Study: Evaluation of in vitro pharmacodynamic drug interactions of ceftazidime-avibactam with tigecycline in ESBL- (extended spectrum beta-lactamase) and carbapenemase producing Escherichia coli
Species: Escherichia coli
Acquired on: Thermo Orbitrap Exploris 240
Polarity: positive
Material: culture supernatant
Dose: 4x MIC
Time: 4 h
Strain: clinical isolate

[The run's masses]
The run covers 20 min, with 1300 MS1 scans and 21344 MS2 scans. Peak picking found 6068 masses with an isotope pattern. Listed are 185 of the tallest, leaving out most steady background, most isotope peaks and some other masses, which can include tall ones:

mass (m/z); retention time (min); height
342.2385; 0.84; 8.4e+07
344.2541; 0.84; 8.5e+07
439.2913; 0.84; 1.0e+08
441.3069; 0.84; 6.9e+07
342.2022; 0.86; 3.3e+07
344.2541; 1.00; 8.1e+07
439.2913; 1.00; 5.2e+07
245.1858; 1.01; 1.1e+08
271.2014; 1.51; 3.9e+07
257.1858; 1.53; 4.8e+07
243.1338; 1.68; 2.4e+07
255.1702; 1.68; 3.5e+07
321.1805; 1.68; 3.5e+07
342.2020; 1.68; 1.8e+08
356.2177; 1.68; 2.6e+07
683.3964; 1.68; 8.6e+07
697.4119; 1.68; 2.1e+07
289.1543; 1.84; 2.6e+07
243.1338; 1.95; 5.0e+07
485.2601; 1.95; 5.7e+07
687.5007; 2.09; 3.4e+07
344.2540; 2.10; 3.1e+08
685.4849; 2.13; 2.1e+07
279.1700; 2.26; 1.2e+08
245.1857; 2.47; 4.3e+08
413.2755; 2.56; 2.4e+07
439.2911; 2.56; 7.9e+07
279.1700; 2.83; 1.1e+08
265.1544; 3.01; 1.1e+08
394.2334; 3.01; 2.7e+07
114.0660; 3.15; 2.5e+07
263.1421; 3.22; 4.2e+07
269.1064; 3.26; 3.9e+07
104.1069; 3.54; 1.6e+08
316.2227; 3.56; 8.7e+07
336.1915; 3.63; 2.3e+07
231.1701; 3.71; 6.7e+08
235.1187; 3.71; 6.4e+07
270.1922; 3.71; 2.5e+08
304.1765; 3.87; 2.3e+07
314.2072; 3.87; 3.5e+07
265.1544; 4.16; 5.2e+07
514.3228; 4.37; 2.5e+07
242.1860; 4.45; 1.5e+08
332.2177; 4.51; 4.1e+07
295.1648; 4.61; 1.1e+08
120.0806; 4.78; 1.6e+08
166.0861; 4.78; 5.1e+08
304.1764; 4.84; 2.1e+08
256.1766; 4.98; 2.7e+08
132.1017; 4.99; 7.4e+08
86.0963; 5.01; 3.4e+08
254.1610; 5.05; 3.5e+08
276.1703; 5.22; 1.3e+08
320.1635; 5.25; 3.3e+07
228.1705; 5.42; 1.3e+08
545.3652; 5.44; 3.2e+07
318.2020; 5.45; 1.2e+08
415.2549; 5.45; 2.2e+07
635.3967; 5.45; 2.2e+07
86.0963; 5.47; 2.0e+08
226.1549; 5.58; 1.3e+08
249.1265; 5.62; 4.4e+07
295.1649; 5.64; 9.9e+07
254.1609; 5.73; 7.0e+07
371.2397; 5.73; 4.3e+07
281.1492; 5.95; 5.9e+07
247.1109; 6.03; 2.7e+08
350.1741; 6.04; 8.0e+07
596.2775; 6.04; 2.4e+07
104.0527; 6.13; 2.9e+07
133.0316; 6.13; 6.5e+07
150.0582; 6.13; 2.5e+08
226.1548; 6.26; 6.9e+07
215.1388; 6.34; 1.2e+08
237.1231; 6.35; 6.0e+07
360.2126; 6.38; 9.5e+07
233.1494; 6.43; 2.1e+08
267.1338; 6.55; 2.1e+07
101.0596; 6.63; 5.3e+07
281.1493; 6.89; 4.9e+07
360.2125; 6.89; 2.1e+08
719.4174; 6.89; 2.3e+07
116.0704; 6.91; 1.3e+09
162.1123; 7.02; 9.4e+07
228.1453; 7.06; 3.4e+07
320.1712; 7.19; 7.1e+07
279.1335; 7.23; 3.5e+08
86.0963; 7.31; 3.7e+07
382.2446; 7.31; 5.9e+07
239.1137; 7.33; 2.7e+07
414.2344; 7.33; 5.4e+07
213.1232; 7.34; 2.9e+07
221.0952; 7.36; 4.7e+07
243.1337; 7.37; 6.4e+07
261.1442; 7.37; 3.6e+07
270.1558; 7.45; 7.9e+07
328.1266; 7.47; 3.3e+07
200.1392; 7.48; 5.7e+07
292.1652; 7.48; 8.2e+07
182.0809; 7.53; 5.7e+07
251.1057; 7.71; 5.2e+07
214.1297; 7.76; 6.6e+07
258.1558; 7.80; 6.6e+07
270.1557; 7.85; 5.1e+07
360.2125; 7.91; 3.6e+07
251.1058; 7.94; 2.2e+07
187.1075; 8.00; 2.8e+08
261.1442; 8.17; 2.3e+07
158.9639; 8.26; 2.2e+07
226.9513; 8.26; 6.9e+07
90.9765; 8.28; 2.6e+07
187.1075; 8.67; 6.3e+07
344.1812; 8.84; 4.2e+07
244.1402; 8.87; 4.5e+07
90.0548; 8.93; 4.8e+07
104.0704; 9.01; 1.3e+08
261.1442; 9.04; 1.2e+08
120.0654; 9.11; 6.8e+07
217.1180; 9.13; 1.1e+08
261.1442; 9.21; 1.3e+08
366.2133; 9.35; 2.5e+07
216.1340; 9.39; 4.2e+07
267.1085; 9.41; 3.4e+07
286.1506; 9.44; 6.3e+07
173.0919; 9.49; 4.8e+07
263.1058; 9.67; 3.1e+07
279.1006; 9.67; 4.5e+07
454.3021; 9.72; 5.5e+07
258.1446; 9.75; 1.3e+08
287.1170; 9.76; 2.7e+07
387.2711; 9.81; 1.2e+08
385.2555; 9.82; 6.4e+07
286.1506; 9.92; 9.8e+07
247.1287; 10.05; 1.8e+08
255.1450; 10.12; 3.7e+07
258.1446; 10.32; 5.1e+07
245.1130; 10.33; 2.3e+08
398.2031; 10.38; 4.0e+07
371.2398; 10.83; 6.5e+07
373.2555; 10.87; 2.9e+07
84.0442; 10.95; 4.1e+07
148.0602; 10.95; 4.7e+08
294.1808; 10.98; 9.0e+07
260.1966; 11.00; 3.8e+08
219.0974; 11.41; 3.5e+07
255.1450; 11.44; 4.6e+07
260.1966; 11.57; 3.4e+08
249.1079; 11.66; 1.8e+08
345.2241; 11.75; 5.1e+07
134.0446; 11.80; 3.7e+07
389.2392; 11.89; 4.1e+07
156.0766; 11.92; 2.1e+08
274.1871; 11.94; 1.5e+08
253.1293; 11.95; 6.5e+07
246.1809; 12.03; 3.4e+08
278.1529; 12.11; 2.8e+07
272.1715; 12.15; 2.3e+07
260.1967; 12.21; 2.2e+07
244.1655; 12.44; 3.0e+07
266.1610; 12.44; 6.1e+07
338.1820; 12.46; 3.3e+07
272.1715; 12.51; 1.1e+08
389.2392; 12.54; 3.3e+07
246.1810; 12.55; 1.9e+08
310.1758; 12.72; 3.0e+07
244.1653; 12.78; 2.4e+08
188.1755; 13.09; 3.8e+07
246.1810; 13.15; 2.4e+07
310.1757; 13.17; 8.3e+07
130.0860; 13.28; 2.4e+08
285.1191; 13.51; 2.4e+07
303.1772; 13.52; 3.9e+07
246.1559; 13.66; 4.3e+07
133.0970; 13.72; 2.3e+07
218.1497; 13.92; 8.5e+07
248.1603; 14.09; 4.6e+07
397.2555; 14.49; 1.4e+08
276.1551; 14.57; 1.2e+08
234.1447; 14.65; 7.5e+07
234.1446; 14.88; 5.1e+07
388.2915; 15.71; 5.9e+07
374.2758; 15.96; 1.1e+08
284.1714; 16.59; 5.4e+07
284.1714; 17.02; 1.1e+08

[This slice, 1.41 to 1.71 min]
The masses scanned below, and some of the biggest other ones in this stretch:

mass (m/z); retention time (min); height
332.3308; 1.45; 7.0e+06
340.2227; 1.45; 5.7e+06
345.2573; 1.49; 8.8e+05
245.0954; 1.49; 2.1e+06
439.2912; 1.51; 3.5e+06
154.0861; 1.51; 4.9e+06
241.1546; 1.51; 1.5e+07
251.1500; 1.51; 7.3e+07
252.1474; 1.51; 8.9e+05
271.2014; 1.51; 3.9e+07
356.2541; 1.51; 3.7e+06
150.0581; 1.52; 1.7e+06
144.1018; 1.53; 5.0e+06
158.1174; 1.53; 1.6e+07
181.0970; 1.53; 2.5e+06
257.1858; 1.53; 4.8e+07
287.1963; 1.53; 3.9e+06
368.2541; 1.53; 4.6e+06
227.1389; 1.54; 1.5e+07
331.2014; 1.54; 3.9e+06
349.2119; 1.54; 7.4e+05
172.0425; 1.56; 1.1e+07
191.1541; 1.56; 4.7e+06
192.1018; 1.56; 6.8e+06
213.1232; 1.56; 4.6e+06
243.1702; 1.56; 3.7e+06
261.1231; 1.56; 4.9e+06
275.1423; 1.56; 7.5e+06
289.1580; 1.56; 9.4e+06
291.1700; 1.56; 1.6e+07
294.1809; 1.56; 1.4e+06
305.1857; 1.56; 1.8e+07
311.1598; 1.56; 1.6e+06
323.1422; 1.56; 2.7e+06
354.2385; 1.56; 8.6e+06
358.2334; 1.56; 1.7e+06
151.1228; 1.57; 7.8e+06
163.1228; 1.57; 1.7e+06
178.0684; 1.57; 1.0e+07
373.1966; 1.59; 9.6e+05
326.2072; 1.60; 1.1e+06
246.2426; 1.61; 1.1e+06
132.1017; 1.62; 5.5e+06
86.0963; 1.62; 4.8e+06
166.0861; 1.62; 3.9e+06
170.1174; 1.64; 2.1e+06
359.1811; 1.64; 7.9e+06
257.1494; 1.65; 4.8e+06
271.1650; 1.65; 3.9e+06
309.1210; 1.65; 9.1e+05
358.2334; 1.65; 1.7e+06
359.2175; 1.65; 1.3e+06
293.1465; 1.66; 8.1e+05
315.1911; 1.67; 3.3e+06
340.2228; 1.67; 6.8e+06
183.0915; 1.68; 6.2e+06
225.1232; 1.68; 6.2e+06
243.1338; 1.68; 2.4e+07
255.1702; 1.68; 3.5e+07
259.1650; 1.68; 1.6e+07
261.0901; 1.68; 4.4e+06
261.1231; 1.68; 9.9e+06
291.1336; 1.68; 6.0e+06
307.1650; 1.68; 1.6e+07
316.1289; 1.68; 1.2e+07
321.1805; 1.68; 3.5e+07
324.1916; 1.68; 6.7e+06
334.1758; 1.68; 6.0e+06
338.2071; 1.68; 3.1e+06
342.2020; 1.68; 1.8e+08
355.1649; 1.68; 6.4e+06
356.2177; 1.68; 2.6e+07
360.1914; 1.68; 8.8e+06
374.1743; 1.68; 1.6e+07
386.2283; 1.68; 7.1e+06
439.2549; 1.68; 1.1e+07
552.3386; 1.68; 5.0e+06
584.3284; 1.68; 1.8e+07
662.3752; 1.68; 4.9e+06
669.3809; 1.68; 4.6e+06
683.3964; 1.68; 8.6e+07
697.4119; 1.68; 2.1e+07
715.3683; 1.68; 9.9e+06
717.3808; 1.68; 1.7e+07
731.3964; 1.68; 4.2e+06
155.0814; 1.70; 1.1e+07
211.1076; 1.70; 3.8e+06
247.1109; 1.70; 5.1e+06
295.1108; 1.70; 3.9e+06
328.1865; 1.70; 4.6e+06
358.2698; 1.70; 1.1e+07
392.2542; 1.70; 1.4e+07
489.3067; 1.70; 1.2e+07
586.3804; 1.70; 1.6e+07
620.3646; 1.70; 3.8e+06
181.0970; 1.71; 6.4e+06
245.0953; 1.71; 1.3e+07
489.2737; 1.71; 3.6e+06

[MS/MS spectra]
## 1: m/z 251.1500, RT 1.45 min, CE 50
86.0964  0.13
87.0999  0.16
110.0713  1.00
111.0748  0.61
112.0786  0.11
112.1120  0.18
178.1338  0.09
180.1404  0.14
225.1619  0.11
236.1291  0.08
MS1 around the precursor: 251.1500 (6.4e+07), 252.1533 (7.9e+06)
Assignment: Best ion formula, uncertain: C12H19N4O2+. Class: Carboxylic acids and derivatives.
Assigned peaks: 178.1338 C10H16N3+ loss of C2H3NO2; 112.1120 C7H14N+; 110.0713 C5H8N3+; 86.0964 C5H12N+

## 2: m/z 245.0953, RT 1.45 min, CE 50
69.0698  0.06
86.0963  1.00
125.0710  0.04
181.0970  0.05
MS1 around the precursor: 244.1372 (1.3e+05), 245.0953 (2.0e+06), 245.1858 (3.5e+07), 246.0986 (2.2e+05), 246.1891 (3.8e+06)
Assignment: C10H17N2O3S+; most likely C10H16N2O3S as [M+H]+. No structure assigned. Class: Carboxylic acids and derivatives. The spectrum may be mixed.
Assigned peaks: 181.0970 C9H13N2O2+ loss of CH4OS; 86.0963 C5H12N+; 69.0698 C5H9+
Structure candidates for C10H16N2O3S [M+H]+, most likely first: Cyclo(L-Pro-OMet), C[S+]([O-])CCC1NC(=O)C2CCCN2C1=O, p=0.15; something else, p=0.85

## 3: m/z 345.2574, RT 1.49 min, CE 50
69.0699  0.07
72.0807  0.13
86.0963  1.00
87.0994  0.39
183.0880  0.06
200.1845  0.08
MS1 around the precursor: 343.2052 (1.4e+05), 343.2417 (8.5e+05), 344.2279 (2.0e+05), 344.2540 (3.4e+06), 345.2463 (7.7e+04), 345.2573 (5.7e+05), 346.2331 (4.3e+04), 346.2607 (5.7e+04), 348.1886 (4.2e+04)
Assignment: Tentatively Leu-Ile-Val, CCC(C)C(NC(=O)C(N)CC(C)C)C(=O)NC(C(=O)O)C(C)C or a related isomer (C17H33N3O4, [M+H]+). What was isolated is the M+1 isotope of that ion.

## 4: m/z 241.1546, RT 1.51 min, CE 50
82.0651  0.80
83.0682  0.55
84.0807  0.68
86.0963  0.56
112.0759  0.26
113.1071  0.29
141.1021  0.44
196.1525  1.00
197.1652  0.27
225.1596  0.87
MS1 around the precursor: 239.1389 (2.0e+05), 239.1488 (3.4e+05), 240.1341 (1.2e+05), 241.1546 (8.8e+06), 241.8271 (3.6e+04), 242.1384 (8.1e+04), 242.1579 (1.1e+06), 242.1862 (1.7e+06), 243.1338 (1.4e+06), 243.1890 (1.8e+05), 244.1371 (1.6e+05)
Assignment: C12H21N2O3+; most likely C12H20N2O3 as [M+H]+. No structure assigned.
Assigned peaks: 197.1652 C11H21N2O+ loss of CO2; 141.1021 C7H13N2O+; 113.1071 C6H13N2+; 112.0759 C6H10NO+; 86.0963 C5H12N+; 84.0807 C5H10N+; 82.0651 C5H8N+

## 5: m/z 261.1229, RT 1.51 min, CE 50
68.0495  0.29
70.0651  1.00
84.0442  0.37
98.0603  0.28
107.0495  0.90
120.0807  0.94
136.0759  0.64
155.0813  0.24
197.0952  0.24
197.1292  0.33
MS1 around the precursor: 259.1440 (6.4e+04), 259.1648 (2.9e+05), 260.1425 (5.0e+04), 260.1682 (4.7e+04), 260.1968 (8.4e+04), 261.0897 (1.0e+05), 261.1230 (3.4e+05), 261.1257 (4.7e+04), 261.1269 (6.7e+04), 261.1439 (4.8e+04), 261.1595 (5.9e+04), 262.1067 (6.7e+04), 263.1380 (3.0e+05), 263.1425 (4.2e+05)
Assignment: Formula C14H16N2O3, ion [M+H]+. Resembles cyclo(tyrosyl-prolyl) (O=C1NC(Cc2ccc(O)cc2)C(=O)N2CCCC12) but not peak for peak; possibly an isomer. Compound class: Organic acids and derivatives / Carboxylic acids and derivatives.
Assigned peaks: 155.0813 C7H11N2O2+; 136.0759 C8H10NO+; 120.0807 C8H10N+; 107.0495 C7H7O+; 84.0442 C4H6NO+; 70.0651 C4H8N+

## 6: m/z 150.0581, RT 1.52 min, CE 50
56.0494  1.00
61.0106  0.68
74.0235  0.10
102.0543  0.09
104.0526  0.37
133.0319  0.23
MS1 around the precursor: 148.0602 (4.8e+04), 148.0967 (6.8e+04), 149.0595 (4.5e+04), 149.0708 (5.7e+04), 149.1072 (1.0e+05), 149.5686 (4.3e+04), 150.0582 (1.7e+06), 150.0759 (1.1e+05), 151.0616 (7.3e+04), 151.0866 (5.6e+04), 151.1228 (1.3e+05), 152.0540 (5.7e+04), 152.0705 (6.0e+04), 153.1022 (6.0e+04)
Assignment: Level 2: Methionine | C5H11NO2S | [M+H]+ | CSCCC(N)C(=O)O. Class: Carboxylic acids and derivatives.
Assigned peaks: 133.0319 C5H9O2S+ loss of NH3; 104.0526 C4H10NS+ loss of CH2O2; 102.0543 C4H8NO2+ loss of CH4S; 61.0106 C2H5S+ loss of C3H7NO2; 56.0494 C3H6N+ loss of C2H6O2S

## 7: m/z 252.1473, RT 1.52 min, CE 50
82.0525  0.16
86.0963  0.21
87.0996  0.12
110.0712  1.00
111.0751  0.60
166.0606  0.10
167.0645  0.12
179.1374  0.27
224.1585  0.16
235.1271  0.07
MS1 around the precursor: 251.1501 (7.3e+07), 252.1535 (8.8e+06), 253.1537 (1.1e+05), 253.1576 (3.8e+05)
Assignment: Small ions: 110.0712 C5H8N3+, 86.0963 C5H12N+. The spectrum may be mixed.

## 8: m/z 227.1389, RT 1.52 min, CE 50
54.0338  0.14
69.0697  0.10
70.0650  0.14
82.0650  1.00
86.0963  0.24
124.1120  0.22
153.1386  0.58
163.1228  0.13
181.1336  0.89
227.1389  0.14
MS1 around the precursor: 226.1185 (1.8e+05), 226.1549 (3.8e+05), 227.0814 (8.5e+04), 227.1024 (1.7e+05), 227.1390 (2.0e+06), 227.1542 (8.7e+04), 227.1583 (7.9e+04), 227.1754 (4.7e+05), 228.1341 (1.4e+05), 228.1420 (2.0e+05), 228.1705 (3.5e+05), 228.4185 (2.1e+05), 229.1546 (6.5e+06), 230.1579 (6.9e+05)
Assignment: C11H19N2O3+; most likely C11H18N2O3 as [M+H]+. No structure assigned. Class: Carboxylic acids and derivatives.
Assigned peaks: 227.1389 C11H19N2O3+ precursor; 181.1336 C10H17N2O+ loss of CH2O2; 163.1228 C10H15N2+ loss of CH2O2 + H2O; 153.1386 C9H17N2+ loss of C2H2O3; 124.1120 C8H14N+; 86.0963 C5H12N+; 82.0650 C5H8N+; 70.0650 C4H8N+; 69.0697 C5H9+; 54.0338 C3H4N+
Structure candidates for C11H18N2O3 [M+H]+, most likely first: CC(C)C(NC(=O)C1=NCCCC1)C(=O)O (in silico), p=0.17; something else, p=0.83

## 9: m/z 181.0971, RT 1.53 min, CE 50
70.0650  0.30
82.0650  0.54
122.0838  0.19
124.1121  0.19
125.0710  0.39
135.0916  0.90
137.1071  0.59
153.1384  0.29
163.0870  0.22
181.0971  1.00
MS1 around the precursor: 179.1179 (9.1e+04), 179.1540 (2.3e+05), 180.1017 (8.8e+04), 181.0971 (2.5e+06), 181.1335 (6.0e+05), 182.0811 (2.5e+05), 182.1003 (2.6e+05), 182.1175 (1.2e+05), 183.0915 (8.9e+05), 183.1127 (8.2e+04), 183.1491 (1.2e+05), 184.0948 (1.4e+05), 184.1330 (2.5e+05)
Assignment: The ion is C9H13N2O2+.
Assigned peaks: 181.0971 C9H13N2O2+ precursor; 163.0870 C9H11N2O+ loss of H2O; 137.1071 C8H13N2+ loss of CO2; 135.0916 C8H11N2+ loss of CH2O2; 125.0710 C6H9N2O+ loss of C3H4O; 122.0838 C7H10N2+•; 82.0650 C5H8N+ loss of C4H5NO2; 70.0650 C4H8N+

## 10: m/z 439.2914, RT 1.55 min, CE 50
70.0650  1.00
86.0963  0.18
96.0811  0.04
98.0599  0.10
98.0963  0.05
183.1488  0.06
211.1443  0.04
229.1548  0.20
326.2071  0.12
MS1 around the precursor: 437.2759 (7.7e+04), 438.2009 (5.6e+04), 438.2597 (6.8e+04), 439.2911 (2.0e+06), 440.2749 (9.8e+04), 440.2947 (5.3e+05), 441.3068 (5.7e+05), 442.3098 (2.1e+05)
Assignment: C22H39N4O5+; most likely C22H38N4O5 as [M+H]+. No structure assigned. Class: Polypeptides.
Assigned peaks: 326.2071 C16H28N3O4+; 229.1548 C11H21N2O3+; 183.1488 C10H19N2O+; 98.0963 C6H12N+; 98.0599 C5H8NO+; 96.0811 C6H10N+; 86.0963 C5H12N+; 70.0650 C4H8N+
Structure candidates for C22H38N4O5 [M+H]+, most likely first: CC(C)CC(N)C(=O)N1CCCC1C(=O)N1CCCC1C(=O)NC(CC(C)C)C(=O)O, p=0.04; CCC(C)C(NC(=O)C1CCCN1C(=O)C1CCCN1C(=O)C(N)CC(C)C)C(=O)O (in silico), p=0.04; CCC(C)C(N)C(=O)N1CCCC1C(=O)N1CCCC1C(=O)NC(C(=O)O)C(C)CC (in silico), p=0.03; CCC(C)C(N)C(=O)N1CCCC1C(=O)N1CCCC1C(=O)NC(CC(C)C)C(=O)O (in silico), p=0.03; something else, p=0.86

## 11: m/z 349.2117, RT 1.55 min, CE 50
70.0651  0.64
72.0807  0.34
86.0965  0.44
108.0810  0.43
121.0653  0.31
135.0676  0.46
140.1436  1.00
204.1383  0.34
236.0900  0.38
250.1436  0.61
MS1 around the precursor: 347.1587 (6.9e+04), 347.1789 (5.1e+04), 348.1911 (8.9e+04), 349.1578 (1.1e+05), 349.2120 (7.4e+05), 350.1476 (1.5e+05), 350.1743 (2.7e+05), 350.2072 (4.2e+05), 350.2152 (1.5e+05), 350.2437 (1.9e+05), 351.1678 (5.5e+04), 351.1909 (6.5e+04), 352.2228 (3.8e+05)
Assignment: C19H29N2O4+; most likely C19H28N2O4 as [M+H]+. No structure assigned. Class: Carboxylic acids and derivatives.
Assigned peaks: 250.1436 C14H20NO3+ loss of C5H9NO; 204.1383 C13H18NO+; 140.1436 C9H18N+; 135.0676 C8H9NO+•; 121.0653 C8H9O+; 108.0810 C7H10N+; 86.0965 C5H12N+; 72.0807 C4H10N+; 70.0651 C4H8N+

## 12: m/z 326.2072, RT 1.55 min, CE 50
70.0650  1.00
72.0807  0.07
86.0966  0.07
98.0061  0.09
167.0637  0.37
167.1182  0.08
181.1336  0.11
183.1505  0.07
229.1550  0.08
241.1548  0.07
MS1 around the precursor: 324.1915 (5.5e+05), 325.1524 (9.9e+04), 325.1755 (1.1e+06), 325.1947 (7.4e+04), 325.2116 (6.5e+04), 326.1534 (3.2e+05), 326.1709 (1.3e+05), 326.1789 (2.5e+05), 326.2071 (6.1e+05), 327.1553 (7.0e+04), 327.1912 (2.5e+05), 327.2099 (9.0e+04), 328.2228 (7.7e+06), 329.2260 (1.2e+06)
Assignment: C16H28N3O4+; most likely C16H27N3O4 as [M+H]+. No structure assigned.
Assigned peaks: 241.1548 C12H21N2O3+ loss of C4H7NO; 229.1550 C11H21N2O3+ loss of C5H7NO; 181.1336 C10H17N2O+; 167.1182 C9H15N2O+; 86.0966 C5H12N+; 72.0807 C4H10N+; 70.0650 C4H8N+

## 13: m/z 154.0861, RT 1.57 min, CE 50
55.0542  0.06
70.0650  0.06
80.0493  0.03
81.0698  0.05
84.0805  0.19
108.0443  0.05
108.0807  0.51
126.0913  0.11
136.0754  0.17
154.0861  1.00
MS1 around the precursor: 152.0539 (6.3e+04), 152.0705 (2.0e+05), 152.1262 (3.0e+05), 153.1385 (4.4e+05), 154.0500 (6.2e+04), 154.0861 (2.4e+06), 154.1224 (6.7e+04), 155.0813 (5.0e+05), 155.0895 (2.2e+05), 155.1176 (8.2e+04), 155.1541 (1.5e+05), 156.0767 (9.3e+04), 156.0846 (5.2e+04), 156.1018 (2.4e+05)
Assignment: The ion is C8H12NO2+.
Assigned peaks: 154.0861 C8H12NO2+ precursor; 136.0754 C8H10NO+ loss of H2O; 126.0913 C7H12NO+ loss of CO; 108.0807 C7H10N+ loss of CH2O2; 108.0443 C6H6NO+ loss of C2H6O; 84.0805 C5H10N+ loss of C3H2O2; 81.0698 C6H9+ loss of C2H3NO2; 80.0493 C5H6N+ loss of C3H6O2; 70.0650 C4H8N+ loss of C4H4O2; 55.0542 C4H7+ loss of C4H5NO2
Structure candidates for C8H11NO2 [M+H]+, most likely first: 3-pyrrolidin-1-yl-2H-furan-5-one, O=C1C=C(N2CCCC2)CO1, p=0.13; something else, p=0.87

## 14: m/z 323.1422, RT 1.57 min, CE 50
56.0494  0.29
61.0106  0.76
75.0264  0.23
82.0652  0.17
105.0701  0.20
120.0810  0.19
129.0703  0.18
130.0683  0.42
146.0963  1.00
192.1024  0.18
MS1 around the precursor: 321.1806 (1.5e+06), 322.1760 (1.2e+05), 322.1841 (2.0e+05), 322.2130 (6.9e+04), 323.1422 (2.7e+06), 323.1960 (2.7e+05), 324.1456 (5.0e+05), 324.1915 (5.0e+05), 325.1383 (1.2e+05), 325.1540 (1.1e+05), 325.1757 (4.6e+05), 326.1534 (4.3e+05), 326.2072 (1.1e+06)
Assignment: C16H23N2O3S+; most likely C16H22N2O3S as [M+H]+. No structure assigned. Class: Carboxylic acids and derivatives.
Assigned peaks: 192.1024 C11H14NO2+; 146.0963 C10H12N+; 130.0683 C6H12NS+; 129.0703 C10H9+; 120.0810 C8H10N+; 105.0701 C8H9+; 82.0652 C5H8N+; 75.0264 C3H7S+; 61.0106 C2H5S+; 56.0494 C3H6N+

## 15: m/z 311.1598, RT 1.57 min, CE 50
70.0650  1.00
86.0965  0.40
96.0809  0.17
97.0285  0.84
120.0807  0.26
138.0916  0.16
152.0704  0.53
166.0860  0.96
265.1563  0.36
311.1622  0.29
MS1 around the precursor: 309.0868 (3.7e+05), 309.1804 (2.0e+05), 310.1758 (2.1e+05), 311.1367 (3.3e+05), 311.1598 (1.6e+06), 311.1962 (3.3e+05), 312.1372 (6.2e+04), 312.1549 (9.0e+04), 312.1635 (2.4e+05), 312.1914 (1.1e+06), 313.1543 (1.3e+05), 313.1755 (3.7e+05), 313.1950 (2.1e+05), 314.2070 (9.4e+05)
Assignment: C15H23N2O5+; most likely C15H22N2O5 as [M+H]+. No structure assigned. Class: Carboxylic acids and derivatives.
Assigned peaks: 311.1622 C15H23N2O5+ precursor; 166.0860 C9H12NO2+; 152.0704 C8H10NO2+; 138.0916 C8H12NO+; 120.0807 C8H10N+; 97.0285 C5H5O2+; 96.0809 C6H10N+; 86.0965 C5H12N+; 70.0650 C4H8N+

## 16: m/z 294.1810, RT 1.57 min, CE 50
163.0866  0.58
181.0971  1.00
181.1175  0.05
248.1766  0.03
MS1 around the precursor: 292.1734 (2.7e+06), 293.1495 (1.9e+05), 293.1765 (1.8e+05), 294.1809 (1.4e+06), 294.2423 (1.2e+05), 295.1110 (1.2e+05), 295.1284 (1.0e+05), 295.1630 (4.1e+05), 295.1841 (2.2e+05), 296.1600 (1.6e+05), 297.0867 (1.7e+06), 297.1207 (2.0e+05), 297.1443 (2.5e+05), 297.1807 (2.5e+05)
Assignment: C15H24N3O3+; most likely C15H23N3O3 as [M+H]+. No structure assigned. Class: Carboxylic acids and derivatives.
Assigned peaks: 181.0971 C9H13N2O2+; 163.0866 C9H11N2O+

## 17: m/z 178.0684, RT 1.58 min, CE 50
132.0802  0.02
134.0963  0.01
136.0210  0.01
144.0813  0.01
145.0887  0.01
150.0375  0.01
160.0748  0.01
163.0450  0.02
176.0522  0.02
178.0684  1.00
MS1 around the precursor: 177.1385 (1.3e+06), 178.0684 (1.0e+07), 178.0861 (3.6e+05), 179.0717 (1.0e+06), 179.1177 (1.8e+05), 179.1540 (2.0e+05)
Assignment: The ion is C10H12NS+.
Assigned peaks: 178.0684 C10H12NS+ precursor; 163.0450 C9H9NS+•; 150.0375 C8H8NS+ loss of C2H4; 145.0887 C10H11N+•; 144.0813 C10H10N+ loss of H2S; 136.0210 C7H6NS+ loss of C3H6; 134.0963 C9H12N+ loss of CS; 132.0802 C9H10N+ loss of CH2S

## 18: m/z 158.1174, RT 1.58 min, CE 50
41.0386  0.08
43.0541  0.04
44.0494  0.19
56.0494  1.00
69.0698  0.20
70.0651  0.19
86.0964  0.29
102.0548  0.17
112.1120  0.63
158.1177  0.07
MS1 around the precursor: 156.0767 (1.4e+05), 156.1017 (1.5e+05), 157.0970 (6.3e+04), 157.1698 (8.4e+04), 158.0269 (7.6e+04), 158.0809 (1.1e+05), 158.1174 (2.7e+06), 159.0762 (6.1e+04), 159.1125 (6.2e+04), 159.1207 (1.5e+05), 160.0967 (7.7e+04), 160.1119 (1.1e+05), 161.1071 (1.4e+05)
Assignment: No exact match. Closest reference: 2-methyl-2-(piperidin-1-yl)propanoic acid, CC(C)(C(=O)O)N1CCCCC1 ([M+H]+ 172.1332), shifted by -14.0157 (-CH2). That gives C8H15NO2 ([M+H]+). Reads as one CH2 fewer (demethylated form or lower homolog). The scaffold is a hypothesis.
Assigned peaks: 158.1177 C8H16NO2+ precursor; 112.1120 C7H14N+ loss of CH2O2; 86.0964 C5H12N+ loss of C3H4O2; 70.0651 C4H8N+ loss of C4H8O2; 69.0698 C5H9+ loss of C3H7NO2; 56.0494 C3H6N+; 44.0494 C2H6N+; 41.0386 C3H5+

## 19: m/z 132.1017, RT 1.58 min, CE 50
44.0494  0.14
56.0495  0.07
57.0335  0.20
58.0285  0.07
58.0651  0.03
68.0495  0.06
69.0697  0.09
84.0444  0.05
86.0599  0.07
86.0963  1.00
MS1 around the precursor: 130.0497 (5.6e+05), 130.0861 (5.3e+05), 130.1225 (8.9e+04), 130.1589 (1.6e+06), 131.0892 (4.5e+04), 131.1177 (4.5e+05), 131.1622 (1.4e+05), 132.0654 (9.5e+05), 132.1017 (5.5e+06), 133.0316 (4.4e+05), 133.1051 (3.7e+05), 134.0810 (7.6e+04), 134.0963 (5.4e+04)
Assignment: Formula C6H13NO2, ion [M+H]+. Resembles Leucine (CC(C)CC(N)C(=O)O) but not peak for peak; possibly an isomer. The spectrum does not separate it from Norleucine (CCCCC(N)C(=O)O). Class: Organic acids and derivatives / Carboxylic acids and derivatives.
Assigned peaks: 86.0963 C5H12N+ loss of CH2O2; 69.0697 C5H9+ loss of CH5NO2; 44.0494 C2H6N+ loss of C4H8O2

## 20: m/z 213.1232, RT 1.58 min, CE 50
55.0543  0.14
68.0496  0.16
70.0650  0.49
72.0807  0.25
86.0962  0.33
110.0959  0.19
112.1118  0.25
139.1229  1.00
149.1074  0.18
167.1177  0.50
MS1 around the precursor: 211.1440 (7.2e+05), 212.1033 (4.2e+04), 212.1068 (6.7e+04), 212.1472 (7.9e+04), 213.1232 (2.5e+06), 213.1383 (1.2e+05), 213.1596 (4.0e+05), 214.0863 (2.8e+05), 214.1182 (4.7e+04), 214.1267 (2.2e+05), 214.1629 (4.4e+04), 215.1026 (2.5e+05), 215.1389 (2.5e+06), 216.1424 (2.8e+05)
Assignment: The ion is C10H17N2O3+. Class: Carboxylic acids and derivatives.
Assigned peaks: 167.1177 C9H15N2O+ loss of CH2O2; 149.1074 C9H13N2+ loss of CH2O2 + H2O; 139.1229 C8H15N2+ loss of C2H2O3; 112.1118 C7H14N+; 110.0959 C7H12N+; 86.0962 C5H12N+; 72.0807 C4H10N+; 70.0650 C4H8N+; 68.0496 C4H6N+; 55.0543 C4H7+

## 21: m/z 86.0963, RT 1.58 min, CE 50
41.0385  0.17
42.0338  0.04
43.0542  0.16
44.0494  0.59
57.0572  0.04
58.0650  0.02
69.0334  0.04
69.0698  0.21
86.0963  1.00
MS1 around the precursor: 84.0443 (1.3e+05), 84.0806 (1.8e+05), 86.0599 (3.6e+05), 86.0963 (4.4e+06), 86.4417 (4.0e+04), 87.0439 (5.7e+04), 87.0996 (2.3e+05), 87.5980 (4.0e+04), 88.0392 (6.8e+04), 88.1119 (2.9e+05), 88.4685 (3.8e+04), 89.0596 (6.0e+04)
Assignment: The ion is C5H12N+. May be an in-source fragment.
Assigned peaks: 86.0963 C5H12N+ precursor; 69.0698 C5H9+ loss of NH3; 44.0494 C2H6N+ loss of C3H6; 43.0542 C3H7+ loss of C2H5N; 42.0338 C2H4N+ loss of C3H8; 41.0385 C3H5+ loss of C2H7N

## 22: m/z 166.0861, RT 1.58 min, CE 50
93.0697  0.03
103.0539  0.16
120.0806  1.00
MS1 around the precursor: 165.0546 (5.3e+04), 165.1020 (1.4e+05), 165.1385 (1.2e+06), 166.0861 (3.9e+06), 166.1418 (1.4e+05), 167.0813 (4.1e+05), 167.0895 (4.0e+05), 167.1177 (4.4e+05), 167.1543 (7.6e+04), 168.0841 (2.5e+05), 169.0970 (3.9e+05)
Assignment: [M+H]+ of Phenylalanine (C9H11NO2); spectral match. NC(Cc1ccccc1)C(=O)O. Class: Carboxylic acids and derivatives.
Assigned peaks: 120.0806 C8H10N+ loss of CH2O2; 103.0539 C8H7+ loss of CH5NO2; 93.0697 C7H9+ loss of C2H3NO2

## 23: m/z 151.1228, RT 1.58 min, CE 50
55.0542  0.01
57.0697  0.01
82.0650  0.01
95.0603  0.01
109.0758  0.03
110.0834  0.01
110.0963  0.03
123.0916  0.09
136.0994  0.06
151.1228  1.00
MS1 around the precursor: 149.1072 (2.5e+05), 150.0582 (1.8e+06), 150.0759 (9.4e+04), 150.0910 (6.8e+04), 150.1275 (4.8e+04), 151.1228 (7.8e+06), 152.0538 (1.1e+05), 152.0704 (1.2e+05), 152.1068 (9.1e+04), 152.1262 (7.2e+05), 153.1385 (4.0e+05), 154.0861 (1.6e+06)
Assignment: The ion is C9H15N2+.
Assigned peaks: 151.1228 C9H15N2+ precursor; 136.0994 C8H12N2+•; 123.0916 C7H11N2+ loss of C2H4; 110.0963 C7H12N+ loss of C2H3N; 109.0758 C6H9N2+ loss of C3H6; 95.0603 C5H7N2+ loss of C4H8; 82.0650 C5H8N+ loss of C4H7N; 57.0697 C4H9+ loss of C5H6N2; 55.0542 C4H7+ loss of C5H8N2

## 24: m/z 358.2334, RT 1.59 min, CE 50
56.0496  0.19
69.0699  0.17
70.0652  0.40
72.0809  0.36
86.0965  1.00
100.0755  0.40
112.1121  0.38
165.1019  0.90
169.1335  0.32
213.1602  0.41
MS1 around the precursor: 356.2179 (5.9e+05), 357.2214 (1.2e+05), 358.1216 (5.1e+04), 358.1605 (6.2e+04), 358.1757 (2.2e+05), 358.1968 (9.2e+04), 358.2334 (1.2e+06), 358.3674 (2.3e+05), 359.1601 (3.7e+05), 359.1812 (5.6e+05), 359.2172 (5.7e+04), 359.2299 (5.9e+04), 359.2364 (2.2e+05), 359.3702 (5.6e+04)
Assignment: C17H32N3O5+; most likely C17H31N3O5 as [M+H]+. No structure assigned.
Assigned peaks: 213.1602 C11H21N2O2+; 169.1335 C9H17N2O+; 165.1019 C9H13N2O+; 112.1121 C7H14N+; 100.0755 C5H10NO+; 86.0965 C5H12N+; 72.0809 C4H10N+; 70.0652 C4H8N+; 69.0699 C5H9+; 56.0496 C3H6N+

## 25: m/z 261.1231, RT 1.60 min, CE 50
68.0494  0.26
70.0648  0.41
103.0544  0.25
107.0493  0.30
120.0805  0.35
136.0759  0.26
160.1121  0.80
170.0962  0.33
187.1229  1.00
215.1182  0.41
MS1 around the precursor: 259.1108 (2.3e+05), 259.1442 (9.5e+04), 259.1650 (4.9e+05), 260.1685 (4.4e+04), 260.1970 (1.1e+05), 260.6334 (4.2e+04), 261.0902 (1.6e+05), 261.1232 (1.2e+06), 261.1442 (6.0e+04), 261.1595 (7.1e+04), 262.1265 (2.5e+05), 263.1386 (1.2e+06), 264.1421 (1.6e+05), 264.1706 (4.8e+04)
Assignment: The ion is C14H17N2O3+. Class: Carboxylic acids and derivatives.
Assigned peaks: 215.1182 C13H15N2O+ loss of CH2O2; 187.1229 C12H15N2+ loss of C2H2O3; 170.0962 C12H12N+ loss of C2H5NO3; 160.1121 C11H14N+; 136.0759 C8H10NO+; 120.0805 C8H10N+; 107.0493 C7H7O+; 103.0544 C8H7+; 70.0648 C4H8N+; 68.0494 C4H6N+
Structure candidates for C14H16N2O3 [M+H]+, most likely first: cyclo(-L-Phe-D-6-Hyp), O=C1C(Cc2ccccc2)N=C(O)C2(O)CCCN12, p=0.14; cyclo(Phe-4-Hyp), O=C1C(Cc2ccccc2)N=C(O)C2CC(O)CN12, p=0.06; 3S-hydroxylcyclo(S-Pro-S-Phe), O=C1NC(Cc2ccccc2)C(=O)N2C(O)CCC12, p=0.06; something else, p=0.74

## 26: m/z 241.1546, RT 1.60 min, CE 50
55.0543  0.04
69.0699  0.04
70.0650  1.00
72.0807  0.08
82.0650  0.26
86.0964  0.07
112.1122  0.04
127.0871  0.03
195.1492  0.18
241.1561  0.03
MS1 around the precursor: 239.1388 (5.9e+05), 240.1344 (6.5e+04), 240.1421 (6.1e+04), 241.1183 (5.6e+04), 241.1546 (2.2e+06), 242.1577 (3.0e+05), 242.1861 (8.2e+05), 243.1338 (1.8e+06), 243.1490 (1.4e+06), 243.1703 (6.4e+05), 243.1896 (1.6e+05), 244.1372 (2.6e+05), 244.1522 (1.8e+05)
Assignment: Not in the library, but it fragments like Pro-ile (CCC(C)C(NC(=O)C1CCCN1)C(=O)O) offset by +12.0000 = +C. Ion C12H21N2O3+, neutral C12H20N2O3. The scaffold is a hypothesis.
Assigned peaks: 241.1561 C12H21N2O3+ precursor; 195.1492 C11H19N2O+ loss of CH2O2; 86.0964 C5H12N+; 82.0650 C5H8N+; 72.0807 C4H10N+; 70.0650 C4H8N+; 69.0699 C5H9+; 55.0543 C4H7+

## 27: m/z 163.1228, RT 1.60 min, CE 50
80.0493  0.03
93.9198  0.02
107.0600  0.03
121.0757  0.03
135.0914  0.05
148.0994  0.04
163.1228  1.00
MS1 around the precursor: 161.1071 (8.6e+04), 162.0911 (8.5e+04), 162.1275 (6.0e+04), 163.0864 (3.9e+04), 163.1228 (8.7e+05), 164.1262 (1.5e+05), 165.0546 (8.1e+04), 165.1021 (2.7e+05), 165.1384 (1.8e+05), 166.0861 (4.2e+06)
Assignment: The ion is C10H15N2+.
Assigned peaks: 163.1228 C10H15N2+ precursor; 148.0994 C9H12N2+•; 135.0914 C8H11N2+ loss of C2H4; 121.0757 C7H9N2+ loss of C3H6; 107.0600 C6H7N2+ loss of C4H8; 80.0493 C5H6N+ loss of C5H9N

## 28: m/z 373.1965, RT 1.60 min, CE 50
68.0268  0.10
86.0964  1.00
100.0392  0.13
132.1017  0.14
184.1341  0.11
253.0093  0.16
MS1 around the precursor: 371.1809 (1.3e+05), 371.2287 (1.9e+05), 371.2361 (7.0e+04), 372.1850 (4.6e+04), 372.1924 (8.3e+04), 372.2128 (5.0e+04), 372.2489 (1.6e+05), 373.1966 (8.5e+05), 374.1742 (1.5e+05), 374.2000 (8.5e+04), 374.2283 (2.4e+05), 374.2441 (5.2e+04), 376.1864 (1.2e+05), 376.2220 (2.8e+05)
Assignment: C17H29N2O7+; most likely C17H28N2O7 as [M+H]+. No structure assigned. Class: Carboxylic acids and derivatives.
Assigned peaks: 132.1017 C6H14NO2+; 100.0392 C4H6NO2+; 86.0964 C5H12N+

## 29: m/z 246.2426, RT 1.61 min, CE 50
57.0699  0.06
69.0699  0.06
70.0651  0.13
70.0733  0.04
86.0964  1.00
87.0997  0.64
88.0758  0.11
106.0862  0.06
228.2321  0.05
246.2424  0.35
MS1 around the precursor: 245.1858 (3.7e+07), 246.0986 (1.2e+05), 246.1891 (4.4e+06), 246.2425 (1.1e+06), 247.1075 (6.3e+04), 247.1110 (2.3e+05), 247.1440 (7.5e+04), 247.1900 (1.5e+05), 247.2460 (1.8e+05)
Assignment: The ion is C14H32NO2+. Class: Fatty Acyls.
Assigned peaks: 246.2424 C14H32NO2+ precursor; 228.2321 C14H30NO+ loss of H2O; 69.0699 C5H9+; 57.0699 C4H9+

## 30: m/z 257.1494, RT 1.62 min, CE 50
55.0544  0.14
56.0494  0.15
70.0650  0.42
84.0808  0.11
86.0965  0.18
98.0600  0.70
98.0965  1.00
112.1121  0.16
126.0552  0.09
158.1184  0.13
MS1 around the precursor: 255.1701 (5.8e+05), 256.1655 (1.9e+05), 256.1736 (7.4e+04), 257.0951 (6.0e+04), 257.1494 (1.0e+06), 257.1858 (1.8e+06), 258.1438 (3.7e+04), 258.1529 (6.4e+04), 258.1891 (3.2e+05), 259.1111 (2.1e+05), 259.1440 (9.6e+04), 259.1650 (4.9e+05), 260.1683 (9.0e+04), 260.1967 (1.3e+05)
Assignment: The ion is C12H21N2O4+.
Assigned peaks: 158.1184 C8H16NO2+ loss of C4H5NO2; 126.0552 C6H8NO2+; 112.1121 C7H14N+; 98.0965 C6H12N+; 98.0600 C5H8NO+; 86.0965 C5H12N+; 84.0808 C5H10N+; 70.0650 C4H8N+; 56.0494 C3H6N+; 55.0544 C4H7+

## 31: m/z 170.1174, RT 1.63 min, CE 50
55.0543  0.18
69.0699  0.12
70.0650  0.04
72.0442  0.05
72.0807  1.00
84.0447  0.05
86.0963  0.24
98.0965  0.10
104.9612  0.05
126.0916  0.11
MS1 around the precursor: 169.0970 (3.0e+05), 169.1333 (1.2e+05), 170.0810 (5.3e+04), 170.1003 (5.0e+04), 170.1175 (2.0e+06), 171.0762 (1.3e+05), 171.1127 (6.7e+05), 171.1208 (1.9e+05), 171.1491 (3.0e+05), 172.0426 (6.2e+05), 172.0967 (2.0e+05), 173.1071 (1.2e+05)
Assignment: The ion is C9H16NO2+.
Assigned peaks: 126.0916 C7H12NO+ loss of C2H4O; 98.0965 C6H12N+ loss of C3H4O2; 86.0963 C5H12N+ loss of C4H4O2; 84.0447 C4H6NO+ loss of C5H10O; 72.0807 C4H10N+ loss of C5H6O2; 72.0442 C3H6NO+ loss of C6H10O; 70.0650 C4H8N+; 69.0699 C5H9+; 55.0543 C4H7+

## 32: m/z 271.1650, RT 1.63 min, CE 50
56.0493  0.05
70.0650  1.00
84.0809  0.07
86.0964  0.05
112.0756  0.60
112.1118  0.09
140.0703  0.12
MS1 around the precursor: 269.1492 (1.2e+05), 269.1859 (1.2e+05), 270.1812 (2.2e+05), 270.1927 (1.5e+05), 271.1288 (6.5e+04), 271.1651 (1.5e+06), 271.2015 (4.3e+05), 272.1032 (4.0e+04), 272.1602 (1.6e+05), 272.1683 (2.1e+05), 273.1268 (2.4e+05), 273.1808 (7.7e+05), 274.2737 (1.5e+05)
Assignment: C13H23N2O4+; most likely C13H22N2O4 as [M+H]+. No structure assigned. Class: Carboxylic acids and derivatives.
Assigned peaks: 140.0703 C7H10NO2+; 112.1118 C7H14N+; 112.0756 C6H10NO+; 86.0964 C5H12N+; 84.0809 C5H10N+; 70.0650 C4H8N+; 56.0493 C3H6N+

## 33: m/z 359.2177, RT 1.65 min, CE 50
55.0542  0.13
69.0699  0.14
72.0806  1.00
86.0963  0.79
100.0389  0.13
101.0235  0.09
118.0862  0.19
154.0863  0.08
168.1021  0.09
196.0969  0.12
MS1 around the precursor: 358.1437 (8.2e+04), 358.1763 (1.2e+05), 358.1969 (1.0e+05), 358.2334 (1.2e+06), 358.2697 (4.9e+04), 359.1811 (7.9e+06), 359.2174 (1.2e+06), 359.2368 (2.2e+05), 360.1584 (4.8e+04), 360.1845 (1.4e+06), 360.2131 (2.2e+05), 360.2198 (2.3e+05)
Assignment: C17H31N2O6+; most likely C17H30N2O6 as [M+H]+. No structure assigned. Class: Carboxylic acids and derivatives.
Assigned peaks: 196.0969 C10H14NO3+; 168.1021 C9H14NO2+; 154.0863 C8H12NO2+; 118.0862 C5H12NO2+; 101.0235 C4H5O3+; 100.0389 C4H6NO2+; 86.0963 C5H12N+; 72.0806 C4H10N+; 69.0699 C5H9+; 55.0542 C4H7+

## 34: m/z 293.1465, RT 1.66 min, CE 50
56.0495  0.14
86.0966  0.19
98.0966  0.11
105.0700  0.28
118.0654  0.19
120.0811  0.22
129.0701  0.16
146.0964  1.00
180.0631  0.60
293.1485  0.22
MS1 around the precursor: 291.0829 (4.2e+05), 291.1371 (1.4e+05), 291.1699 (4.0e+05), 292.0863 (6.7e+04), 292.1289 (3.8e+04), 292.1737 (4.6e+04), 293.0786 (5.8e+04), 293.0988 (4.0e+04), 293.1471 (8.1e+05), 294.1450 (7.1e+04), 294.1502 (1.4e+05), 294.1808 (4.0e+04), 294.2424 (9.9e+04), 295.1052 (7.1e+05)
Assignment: C13H22N2NaO4+; most likely C13H22N2O4 as [M+Na]+. No structure assigned. Class: Carboxylic acids and derivatives. Another ion of the same compound would help confirm this.
Assigned peaks: 293.1485 C13H22N2NaO4+ precursor; 180.0631 C7H11NNaO3+; 146.0964 C10H12N+; 129.0701 C10H9+; 120.0811 C8H10N+; 118.0654 C8H8N+; 105.0700 C8H9+; 98.0966 C6H12N+; 86.0966 C5H12N+; 56.0495 C3H6N+

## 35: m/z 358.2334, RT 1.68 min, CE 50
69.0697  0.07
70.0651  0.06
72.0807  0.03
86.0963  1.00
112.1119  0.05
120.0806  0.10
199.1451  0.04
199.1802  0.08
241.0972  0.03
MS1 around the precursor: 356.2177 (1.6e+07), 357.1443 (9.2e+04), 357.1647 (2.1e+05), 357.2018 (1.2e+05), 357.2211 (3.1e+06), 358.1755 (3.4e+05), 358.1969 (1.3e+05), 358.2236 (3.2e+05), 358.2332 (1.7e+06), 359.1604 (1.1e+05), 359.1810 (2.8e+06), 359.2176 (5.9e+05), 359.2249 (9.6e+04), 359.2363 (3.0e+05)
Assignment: C17H32N3O5+; most likely C17H31N3O5 as [M+H]+. No structure assigned.
Assigned peaks: 199.1802 C11H23N2O+; 120.0806 C8H10N+; 112.1119 C7H14N+; 86.0963 C5H12N+; 70.0651 C4H8N+; 69.0697 C5H9+

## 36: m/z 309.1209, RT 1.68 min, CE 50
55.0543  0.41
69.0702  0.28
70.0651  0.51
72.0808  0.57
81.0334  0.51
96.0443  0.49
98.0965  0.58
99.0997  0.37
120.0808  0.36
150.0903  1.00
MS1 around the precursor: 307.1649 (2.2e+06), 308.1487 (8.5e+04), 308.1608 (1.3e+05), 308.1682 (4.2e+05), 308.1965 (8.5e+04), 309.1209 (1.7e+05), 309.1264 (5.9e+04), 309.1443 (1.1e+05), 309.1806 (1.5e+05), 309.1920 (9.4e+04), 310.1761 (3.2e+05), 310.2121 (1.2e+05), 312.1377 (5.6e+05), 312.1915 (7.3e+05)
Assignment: Comes out with scan 32, and together they fit one molecule, C13H22N2O4, as [M+H]+ there and [M+K]+ here. The ion is then C13H22KN2O4+.
Assigned peaks: 150.0903 C9H12NO+; 120.0808 C8H10N+; 98.0965 C6H12N+; 96.0443 C5H6NO+; 81.0334 C5H5O+; 72.0808 C4H10N+; 70.0651 C4H8N+; 69.0702 C5H9+; 55.0543 C4H7+

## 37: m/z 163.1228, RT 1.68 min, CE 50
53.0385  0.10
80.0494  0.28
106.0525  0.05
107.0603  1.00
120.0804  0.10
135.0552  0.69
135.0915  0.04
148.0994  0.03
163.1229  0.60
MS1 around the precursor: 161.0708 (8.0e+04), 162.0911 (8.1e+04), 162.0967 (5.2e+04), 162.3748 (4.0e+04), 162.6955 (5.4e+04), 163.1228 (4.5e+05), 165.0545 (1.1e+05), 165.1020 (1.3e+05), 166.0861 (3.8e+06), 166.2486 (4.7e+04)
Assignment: The ion is C10H15N2+.
Assigned peaks: 163.1229 C10H15N2+ precursor; 120.0804 C8H10N+ loss of C2H5N; 107.0603 C6H7N2+ loss of C4H8; 80.0494 C5H6N+ loss of C5H9N; 53.0385 C4H5+

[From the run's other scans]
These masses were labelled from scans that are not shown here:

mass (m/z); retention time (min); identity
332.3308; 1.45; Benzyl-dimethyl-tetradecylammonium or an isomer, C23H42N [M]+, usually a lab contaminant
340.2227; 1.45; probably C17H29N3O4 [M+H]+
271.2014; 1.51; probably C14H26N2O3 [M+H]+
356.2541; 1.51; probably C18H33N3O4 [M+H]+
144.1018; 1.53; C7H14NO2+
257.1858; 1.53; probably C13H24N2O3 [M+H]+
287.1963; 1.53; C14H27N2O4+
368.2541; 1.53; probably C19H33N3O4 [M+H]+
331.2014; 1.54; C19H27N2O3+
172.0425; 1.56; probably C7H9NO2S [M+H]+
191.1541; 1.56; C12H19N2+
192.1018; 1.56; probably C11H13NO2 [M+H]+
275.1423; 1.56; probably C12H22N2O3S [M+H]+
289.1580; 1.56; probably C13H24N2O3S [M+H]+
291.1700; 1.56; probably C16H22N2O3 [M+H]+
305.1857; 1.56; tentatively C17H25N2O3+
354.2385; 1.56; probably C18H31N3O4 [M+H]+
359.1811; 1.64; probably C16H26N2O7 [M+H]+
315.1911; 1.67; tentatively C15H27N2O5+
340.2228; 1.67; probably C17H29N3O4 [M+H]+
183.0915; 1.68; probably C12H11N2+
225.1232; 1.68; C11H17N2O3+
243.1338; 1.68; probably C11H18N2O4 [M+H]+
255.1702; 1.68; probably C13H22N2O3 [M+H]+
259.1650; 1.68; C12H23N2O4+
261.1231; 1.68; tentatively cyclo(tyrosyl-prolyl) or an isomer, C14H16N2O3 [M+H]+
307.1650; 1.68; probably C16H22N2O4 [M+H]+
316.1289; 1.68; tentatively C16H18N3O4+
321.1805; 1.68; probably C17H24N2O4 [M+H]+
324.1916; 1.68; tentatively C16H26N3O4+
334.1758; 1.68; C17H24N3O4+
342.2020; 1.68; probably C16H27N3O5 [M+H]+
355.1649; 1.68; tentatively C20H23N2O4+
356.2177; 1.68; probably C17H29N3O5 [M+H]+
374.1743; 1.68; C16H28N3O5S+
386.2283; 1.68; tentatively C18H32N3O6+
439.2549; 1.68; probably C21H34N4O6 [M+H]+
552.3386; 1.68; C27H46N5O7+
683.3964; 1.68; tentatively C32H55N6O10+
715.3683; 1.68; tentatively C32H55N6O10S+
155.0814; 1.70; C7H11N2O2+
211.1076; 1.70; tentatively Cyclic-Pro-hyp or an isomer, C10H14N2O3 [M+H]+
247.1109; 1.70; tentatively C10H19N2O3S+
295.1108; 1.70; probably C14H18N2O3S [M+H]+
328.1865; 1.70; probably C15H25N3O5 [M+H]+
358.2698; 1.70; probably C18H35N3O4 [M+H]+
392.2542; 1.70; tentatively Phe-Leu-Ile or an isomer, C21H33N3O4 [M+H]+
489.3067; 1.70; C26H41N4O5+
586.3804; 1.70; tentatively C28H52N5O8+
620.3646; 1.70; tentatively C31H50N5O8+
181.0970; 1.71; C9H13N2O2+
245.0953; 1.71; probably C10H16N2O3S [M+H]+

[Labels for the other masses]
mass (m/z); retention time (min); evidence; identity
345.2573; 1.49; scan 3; perhaps an isotope peak of C17H34N3O4+
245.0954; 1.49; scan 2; probably C10H16N2O3S [M+H]+ (the spectrum may be mixed)
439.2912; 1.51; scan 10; probably C22H38N4O5 [M+H]+
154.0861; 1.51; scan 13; C8H12NO2+
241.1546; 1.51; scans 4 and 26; probably C12H20N2O3 [M+H]+
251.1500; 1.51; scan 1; tentatively C12H19N4O2+
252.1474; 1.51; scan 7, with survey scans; probably an isotope peak of 251.1500
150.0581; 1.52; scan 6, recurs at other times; putatively Methionine, C5H11NO2S [M+H]+ (perhaps background, or a peak's tail)
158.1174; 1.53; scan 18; probably C8H15NO2 [M+H]+
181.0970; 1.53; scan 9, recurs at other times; C9H13N2O2+ (perhaps background, or a peak's tail)
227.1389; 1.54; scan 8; probably C11H18N2O3 [M+H]+
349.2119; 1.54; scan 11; probably C19H28N2O4 [M+H]+
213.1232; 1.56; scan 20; C10H17N2O3+
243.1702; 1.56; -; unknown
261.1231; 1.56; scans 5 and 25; tentatively cyclo(tyrosyl-prolyl) or an isomer, C14H16N2O3 [M+H]+
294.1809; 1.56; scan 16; probably C15H23N3O3 [M+H]+
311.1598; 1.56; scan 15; probably C15H22N2O5 [M+H]+
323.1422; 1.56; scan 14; probably C16H22N2O3S [M+H]+
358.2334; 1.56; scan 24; probably C17H31N3O5 [M+H]+
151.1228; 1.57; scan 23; C9H15N2+
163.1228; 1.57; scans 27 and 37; C10H15N2+
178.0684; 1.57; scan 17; C10H12NS+
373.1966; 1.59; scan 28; probably C17H28N2O7 [M+H]+
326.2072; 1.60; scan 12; probably C16H27N3O4 [M+H]+
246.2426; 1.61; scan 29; C14H32NO2+
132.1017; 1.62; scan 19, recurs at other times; tentatively Leucine or an isomer, C6H13NO2 [M+H]+ (perhaps background, or a peak's tail)
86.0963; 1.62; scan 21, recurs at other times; C5H12N+ (perhaps background, or a peak's tail)
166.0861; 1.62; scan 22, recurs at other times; putatively Phenylalanine, C9H11NO2 [M+H]+ (perhaps background, or a peak's tail)
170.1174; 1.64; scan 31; C9H16NO2+
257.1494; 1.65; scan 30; C12H21N2O4+
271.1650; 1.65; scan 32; probably C13H22N2O4 [M+H]+
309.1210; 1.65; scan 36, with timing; probably [M+K]+ of the molecule that gives 271.1650 (C13H22N2O4)
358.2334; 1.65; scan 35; probably C17H31N3O5 [M+H]+
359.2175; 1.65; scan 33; probably C17H30N2O6 [M+H]+
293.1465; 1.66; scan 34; probably C13H22N2O4 [M+Na]+
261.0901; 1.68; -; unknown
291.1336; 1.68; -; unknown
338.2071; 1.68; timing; probably [M+NH4]+ of the molecule that gives 321.1805 (C17H24N2O4)
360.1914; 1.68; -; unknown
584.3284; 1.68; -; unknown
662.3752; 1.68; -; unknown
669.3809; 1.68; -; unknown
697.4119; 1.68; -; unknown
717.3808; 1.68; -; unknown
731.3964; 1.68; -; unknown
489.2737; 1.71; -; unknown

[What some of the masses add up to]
- At 1.65 min, 2 masses probably come from one molecule, C13H22N2O4: 271.1650 [M+H]+ and 309.1210 [M+K]+.
- At 1.68 min, 2 masses probably come from one molecule, C17H24N2O4: 321.1805 [M+H]+ and 338.2071 [M+NH4]+.